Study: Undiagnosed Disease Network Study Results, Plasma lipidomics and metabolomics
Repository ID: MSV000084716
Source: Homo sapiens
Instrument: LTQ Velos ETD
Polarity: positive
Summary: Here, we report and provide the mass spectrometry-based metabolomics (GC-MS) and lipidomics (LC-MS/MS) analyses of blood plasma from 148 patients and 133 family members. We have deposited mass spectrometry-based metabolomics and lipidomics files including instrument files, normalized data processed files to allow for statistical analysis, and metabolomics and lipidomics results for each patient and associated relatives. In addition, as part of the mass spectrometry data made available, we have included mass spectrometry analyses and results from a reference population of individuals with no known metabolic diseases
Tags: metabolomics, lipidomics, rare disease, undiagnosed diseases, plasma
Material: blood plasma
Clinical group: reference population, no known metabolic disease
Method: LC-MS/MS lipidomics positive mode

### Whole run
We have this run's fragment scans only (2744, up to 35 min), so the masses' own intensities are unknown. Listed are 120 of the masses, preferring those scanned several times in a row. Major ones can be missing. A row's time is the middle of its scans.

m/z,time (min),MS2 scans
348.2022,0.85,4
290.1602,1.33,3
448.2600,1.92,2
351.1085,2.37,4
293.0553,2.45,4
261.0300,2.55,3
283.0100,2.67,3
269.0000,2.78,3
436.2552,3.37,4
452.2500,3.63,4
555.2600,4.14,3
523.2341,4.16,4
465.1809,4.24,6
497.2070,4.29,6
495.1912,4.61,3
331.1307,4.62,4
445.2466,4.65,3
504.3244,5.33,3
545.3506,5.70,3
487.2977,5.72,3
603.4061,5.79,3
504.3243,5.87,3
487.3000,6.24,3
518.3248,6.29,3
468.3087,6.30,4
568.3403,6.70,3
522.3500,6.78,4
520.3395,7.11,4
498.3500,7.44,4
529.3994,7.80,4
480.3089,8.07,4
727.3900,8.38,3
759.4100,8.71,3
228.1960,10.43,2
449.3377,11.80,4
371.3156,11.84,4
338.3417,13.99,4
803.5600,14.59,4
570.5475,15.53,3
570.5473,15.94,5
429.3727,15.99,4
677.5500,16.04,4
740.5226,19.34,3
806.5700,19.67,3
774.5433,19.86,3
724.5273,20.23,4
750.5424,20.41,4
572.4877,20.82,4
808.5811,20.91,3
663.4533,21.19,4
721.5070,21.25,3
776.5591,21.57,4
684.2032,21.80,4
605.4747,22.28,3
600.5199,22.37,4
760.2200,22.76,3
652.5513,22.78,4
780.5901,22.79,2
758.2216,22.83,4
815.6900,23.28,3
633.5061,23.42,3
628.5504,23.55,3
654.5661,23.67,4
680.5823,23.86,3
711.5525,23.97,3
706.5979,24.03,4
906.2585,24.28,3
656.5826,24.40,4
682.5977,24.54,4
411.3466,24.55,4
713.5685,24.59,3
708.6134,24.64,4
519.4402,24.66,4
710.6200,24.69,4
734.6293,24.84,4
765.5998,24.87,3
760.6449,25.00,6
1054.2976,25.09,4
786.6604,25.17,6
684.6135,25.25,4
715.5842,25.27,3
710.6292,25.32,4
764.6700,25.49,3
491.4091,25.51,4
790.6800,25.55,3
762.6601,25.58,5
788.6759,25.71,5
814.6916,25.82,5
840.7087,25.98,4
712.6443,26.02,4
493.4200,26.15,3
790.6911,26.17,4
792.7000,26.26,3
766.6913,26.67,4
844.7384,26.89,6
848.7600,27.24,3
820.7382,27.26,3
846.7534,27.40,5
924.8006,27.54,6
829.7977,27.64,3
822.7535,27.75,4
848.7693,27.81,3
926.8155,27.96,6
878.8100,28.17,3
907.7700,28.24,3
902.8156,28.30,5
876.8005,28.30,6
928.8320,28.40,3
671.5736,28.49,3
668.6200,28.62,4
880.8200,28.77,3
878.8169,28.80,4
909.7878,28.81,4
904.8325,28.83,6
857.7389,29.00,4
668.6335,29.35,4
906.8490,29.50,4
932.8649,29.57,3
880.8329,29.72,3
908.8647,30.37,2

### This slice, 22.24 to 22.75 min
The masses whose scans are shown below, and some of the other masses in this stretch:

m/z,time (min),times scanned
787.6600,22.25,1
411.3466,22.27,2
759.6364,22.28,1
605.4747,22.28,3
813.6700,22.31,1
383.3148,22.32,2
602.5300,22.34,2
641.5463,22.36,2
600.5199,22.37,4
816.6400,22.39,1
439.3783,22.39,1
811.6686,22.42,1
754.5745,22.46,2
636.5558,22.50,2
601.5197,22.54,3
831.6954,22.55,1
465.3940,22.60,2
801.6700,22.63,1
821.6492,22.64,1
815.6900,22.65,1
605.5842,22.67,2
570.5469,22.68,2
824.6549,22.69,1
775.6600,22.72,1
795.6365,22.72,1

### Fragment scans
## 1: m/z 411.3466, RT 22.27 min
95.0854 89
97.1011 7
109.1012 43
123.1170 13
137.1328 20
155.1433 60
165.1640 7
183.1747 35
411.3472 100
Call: Ion formula C25H47O4+; adduct and structure open. Likely class: Glycerolipids.
Fragment ions: m/z 95.0854 C7H11+; m/z 97.1011 C7H13+; m/z 109.1012 C8H13+; m/z 123.1170 C9H15+; m/z 137.1328 C10H17+; m/z 155.1433 C10H19O+; m/z 165.1640 C12H21+; m/z 183.1747 C12H23O+; m/z 411.3472 C25H47O4+ precursor

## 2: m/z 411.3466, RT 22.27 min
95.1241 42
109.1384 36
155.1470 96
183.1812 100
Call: Ion formula C25H47O4+; adduct and structure open. This scan alone may not settle the call.

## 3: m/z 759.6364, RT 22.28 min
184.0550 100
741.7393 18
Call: Best ion formula, uncertain: C43H88N2O6P+. This scan alone may not settle the call. Much of the strong signal is not assigned to this ion.

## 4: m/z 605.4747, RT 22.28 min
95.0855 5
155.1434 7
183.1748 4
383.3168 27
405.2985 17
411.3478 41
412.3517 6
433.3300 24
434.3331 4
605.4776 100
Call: Best ion formula, uncertain: C35H66NaO6+.
Fragment ions: m/z 95.0855 C7H11+; m/z 155.1434 C10H19O+; m/z 183.1748 C12H23O+; m/z 383.3168 C23H43O4+; m/z 405.2985 C23H42NaO4+; m/z 411.3478 C25H47O4+; m/z 433.3300 C25H46NaO4+; m/z 605.4776 C35H66NaO6+ precursor

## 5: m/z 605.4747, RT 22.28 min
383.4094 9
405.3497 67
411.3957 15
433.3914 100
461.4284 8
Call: Ion formula C35H66NaO6+; adduct and structure open. This scan alone may not settle the call.

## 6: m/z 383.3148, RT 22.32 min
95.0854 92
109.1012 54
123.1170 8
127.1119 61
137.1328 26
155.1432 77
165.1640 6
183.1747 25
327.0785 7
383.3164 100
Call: Ion formula C23H43O4+; adduct and structure open. Likely class: Glycerolipids.
Fragment ions: m/z 95.0854 C7H11+; m/z 109.1012 C8H13+; m/z 123.1170 C9H15+; m/z 127.1119 C8H15O+; m/z 137.1328 C10H17+; m/z 155.1432 C10H19O+; m/z 165.1640 C12H21+; m/z 183.1747 C12H23O+; m/z 383.3164 C23H43O4+ precursor

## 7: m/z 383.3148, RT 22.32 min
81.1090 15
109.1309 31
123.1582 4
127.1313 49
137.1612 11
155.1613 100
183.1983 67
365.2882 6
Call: Ion formula C23H43O4+; adduct and structure open. This scan alone may not settle the call.

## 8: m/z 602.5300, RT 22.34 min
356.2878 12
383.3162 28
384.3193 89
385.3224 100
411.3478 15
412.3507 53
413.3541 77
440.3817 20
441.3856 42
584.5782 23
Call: Not annotated.

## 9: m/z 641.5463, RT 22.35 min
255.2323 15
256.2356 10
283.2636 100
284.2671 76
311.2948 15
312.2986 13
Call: Ion formula C37H73N2O6+; adduct and structure open. Another ion of the same compound would help confirm this.
Fragment ions: m/z 255.2323 C16H31O2+; m/z 283.2636 C18H35O2+; m/z 311.2948 C20H39O2+

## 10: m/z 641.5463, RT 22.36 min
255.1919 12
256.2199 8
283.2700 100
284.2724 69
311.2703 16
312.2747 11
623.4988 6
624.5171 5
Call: Ion formula C37H73N2O6+; adduct and structure open. Another ion of the same compound would help confirm this.

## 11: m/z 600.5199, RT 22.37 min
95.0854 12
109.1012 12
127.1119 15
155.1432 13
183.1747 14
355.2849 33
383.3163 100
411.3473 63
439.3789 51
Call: Lipid: TG 32:0 (C35H66O6, [M+NH4]+). Only the total of carbons and double bonds is known.
Fragment ions: m/z 95.0854 C7H11+; m/z 109.1012 C8H13+; m/z 127.1119 C8H15O+; m/z 155.1432 C10H19O+; m/z 183.1747 C12H23O+; m/z 355.2849 C21H39O4+; m/z 383.3163 C23H43O4+; m/z 411.3473 C25H47O4+; m/z 439.3789 C27H51O4+

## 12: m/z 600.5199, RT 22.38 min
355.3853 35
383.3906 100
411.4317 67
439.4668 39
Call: Ion formula C35H70NO6+; adduct and structure open. This scan alone may not settle the call.

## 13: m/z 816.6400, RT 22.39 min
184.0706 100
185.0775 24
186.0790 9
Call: Ion formula C46H89NO8P+; adduct and structure open. The selected precursor is its M+2 isotope peak.

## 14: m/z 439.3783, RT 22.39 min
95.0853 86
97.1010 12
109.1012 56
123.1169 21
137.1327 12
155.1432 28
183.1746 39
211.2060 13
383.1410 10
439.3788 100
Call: Best ion formula, uncertain: C27H51O4+. Likely class: Glycerolipids.
Fragment ions: m/z 95.0853 C7H11+; m/z 97.1010 C7H13+; m/z 109.1012 C8H13+; m/z 123.1169 C9H15+; m/z 137.1327 C10H17+; m/z 155.1432 C10H19O+; m/z 183.1746 C12H23O+; m/z 211.2060 C14H27O+; m/z 439.3788 C27H51O4+ precursor

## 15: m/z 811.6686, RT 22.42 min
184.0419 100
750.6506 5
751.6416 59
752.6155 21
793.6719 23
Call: Ion formula C47H92N2O6P+; adduct and structure open. This scan alone may not settle the call.

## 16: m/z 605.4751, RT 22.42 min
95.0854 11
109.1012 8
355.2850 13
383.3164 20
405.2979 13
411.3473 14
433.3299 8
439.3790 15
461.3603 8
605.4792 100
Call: Best ion formula, uncertain: C35H66NaO6+.
Fragment ions: m/z 95.0854 C7H11+; m/z 109.1012 C8H13+; m/z 355.2850 C21H39O4+; m/z 383.3164 C23H43O4+; m/z 405.2979 C23H42NaO4+; m/z 411.3473 C25H47O4+; m/z 433.3299 C25H46NaO4+; m/z 439.3790 C27H51O4+; m/z 461.3603 C27H50NaO4+; m/z 605.4792 C35H66NaO6+ precursor

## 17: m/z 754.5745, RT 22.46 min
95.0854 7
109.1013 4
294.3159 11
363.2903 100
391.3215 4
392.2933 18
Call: Ion formula C43H81NO7P+; adduct and structure open. Likely class: Glycerophospholipids.
Fragment ions: m/z 95.0854 C7H11+; m/z 109.1013 C8H13+; m/z 294.3159 C20H40N+; m/z 363.2903 C23H39O3+; m/z 391.3215 C25H43O3+

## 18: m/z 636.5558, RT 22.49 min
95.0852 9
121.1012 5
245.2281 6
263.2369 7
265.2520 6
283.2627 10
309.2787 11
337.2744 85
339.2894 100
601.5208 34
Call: Fragments are those of a diacylglycerol. Mass fits DG 18:1_18:2, C39H70O5, as [M+NH4]+.
Fragment ions: m/z 95.0852 C7H11+; m/z 121.1012 C9H13+; m/z 263.2369 C18H31O+; m/z 265.2520 C18H33O+; m/z 283.2627 C18H35O2+; m/z 309.2787 C20H37O2+; m/z 337.2744 C21H37O3+; m/z 339.2894 C21H39O3+; m/z 601.5208 C39H69O4+ loss of H2O + NH3

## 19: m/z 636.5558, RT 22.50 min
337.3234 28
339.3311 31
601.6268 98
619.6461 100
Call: Reads as inorganic or metal-containing ion. This scan alone may not settle the call.

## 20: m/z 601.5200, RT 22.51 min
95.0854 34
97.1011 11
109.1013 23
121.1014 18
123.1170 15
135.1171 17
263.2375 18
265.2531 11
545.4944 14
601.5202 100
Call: C39H69O4+; most likely C39H70O5 as [M+H-H2O]+. No structure assigned.
Fragment ions: m/z 95.0854 C7H11+; m/z 97.1011 C7H13+; m/z 109.1013 C8H13+; m/z 121.1014 C9H13+; m/z 123.1170 C9H15+; m/z 135.1171 C10H15+; m/z 263.2375 C18H31O+; m/z 265.2531 C18H33O+; m/z 545.4944 C36H65O3+ loss of C3H4O; m/z 601.5202 C39H69O4+ precursor

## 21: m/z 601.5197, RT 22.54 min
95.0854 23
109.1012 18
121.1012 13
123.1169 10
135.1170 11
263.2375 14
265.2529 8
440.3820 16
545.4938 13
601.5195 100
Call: C39H69O4+; most likely C39H70O5 as [M+H-H2O]+. No structure assigned.
Fragment ions: m/z 95.0854 C7H11+; m/z 109.1012 C8H13+; m/z 121.1012 C9H13+; m/z 123.1169 C9H15+; m/z 135.1170 C10H15+; m/z 263.2375 C18H31O+; m/z 265.2529 C18H33O+; m/z 545.4938 C36H65O3+ loss of C3H4O; m/z 601.5195 C39H69O4+ precursor

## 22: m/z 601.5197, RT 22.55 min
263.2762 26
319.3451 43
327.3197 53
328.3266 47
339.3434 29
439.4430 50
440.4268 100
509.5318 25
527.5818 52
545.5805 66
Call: Best ion formula, uncertain: C39H69O4+. This scan alone may not settle the call.

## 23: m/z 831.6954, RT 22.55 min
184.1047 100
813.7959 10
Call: Best ion formula, uncertain: C47H96N2O7P+. This scan alone may not settle the call. Much of the strong signal is not assigned to this ion.

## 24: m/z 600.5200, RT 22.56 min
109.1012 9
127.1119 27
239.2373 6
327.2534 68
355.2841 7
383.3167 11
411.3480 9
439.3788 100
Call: [M+NH4]+ of TG 32:0, C35H66O6 (rule-based lipid annotation). Sum composition; the individual chains are not resolved.
Fragment ions: m/z 109.1012 C8H13+; m/z 127.1119 C8H15O+; m/z 239.2373 C16H31O+; m/z 327.2534 C19H35O4+; m/z 355.2841 C21H39O4+; m/z 383.3167 C23H43O4+; m/z 411.3480 C25H47O4+; m/z 439.3788 C27H51O4+

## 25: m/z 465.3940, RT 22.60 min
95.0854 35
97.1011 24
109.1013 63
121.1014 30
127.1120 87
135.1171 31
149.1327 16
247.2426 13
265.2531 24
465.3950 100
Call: Ion formula C29H53O4+; adduct and structure open. Likely class: Glycerolipids.
Fragment ions: m/z 95.0854 C7H11+; m/z 97.1011 C7H13+; m/z 109.1013 C8H13+; m/z 121.1014 C9H13+; m/z 127.1120 C8H15O+; m/z 135.1171 C10H15+; m/z 149.1327 C11H17+; m/z 247.2426 C18H31+; m/z 265.2531 C18H33O+; m/z 465.3950 C29H53O4+ precursor

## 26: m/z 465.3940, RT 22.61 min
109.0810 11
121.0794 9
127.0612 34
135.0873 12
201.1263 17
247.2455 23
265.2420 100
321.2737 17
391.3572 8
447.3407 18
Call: Ion formula C29H53O4+; adduct and structure open. This scan alone may not settle the call.

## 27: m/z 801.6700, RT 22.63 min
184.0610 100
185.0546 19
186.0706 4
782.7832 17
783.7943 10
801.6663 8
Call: Best ion formula, uncertain: C46H92N2O6P+. The selected precursor is its M+2 isotope peak.

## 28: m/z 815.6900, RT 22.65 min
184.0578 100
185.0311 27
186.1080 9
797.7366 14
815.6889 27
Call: Best ion formula, uncertain: C47H94N2O6P+. The selected precursor is its M+2 isotope peak.

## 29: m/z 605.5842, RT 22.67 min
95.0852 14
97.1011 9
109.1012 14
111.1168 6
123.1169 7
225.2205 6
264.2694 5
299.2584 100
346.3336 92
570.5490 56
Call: Losses from the precursor: H2O + NH3 to 570.5490. Low-mass fragments fit 123.1169 C9H15+, 111.1168 C8H15+, 109.1012 C8H13+, 97.1011 C7H13+, 95.0852 C7H11+.

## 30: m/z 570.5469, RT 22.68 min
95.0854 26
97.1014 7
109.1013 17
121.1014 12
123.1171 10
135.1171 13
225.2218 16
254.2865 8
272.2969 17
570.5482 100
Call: Best ion formula, uncertain: C35H72NO4+. This scan alone may not settle the call.
Fragment ions: m/z 95.0854 C7H11+; m/z 97.1014 C7H13+; m/z 109.1013 C8H13+; m/z 121.1014 C9H13+; m/z 123.1171 C9H15+; m/z 135.1171 C10H15+; m/z 225.2218 C15H29O+; m/z 570.5482 C35H72NO4+ precursor

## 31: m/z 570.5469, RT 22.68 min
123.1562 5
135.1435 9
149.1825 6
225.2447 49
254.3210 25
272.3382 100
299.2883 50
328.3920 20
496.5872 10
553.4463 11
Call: Best ion formula, uncertain: C35H72NO4+. This scan alone may not settle the call.

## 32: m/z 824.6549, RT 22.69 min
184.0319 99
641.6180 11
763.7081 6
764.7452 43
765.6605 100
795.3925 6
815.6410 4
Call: Ion formula C48H91NO7P+; adduct and structure open. This scan alone may not settle the call.

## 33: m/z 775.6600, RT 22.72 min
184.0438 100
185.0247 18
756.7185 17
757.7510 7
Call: Tentatively the lipid PE-Cer 42:1;O2 (C44H89N2O6P, [M+H]+). The selected precursor is its M+2 isotope peak.

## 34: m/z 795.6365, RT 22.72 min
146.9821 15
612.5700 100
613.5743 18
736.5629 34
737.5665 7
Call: C44H89N2NaO6P+; most likely C44H89N2O6P as [M+Na]+. No structure assigned. Likely class: Sphingolipids.
Fragment ions: m/z 146.9821 C2H5NaO4P+; m/z 736.5629 C41H80NNaO6P+ loss of C3H9N

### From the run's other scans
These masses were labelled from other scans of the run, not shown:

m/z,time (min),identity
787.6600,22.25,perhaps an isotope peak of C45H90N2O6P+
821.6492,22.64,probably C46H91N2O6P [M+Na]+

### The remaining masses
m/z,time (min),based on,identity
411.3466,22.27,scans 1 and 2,C25H47O4+
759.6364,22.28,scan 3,tentatively C43H88N2O6P+ (the spectrum may be mixed)
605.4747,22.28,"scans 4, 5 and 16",tentatively C35H66NaO6+
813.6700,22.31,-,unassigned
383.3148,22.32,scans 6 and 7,C23H43O4+
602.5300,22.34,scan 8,unassigned
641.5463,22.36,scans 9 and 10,probably C37H73N2O6+
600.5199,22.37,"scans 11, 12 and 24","TG 32:0, C35H66O6 [M+NH4]+"
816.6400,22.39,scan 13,perhaps an isotope peak of C46H89NO8P+
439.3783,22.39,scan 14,tentatively C27H51O4+
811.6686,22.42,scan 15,probably C47H92N2O6P+
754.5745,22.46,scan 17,C43H81NO7P+
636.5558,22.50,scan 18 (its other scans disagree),"DG 18:1_18:2, C39H70O5 [M+NH4]+"
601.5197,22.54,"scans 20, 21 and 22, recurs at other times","probably C39H70O5 [M+H-H2O]+ (perhaps background, or a peak's tail)"
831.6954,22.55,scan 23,tentatively C47H96N2O7P+ (the spectrum may be mixed)
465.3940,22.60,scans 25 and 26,C29H53O4+
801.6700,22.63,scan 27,perhaps an isotope peak of C46H92N2O6P+
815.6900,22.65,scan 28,perhaps an isotope peak of C47H94N2O6P+
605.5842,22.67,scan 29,unassigned
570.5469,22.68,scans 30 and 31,tentatively C35H72NO4+
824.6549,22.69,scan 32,probably C48H91NO7P+
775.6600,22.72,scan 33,perhaps an isotope peak of C44H90N2O6P+
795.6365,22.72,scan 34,probably C44H89N2O6P [M+Na]+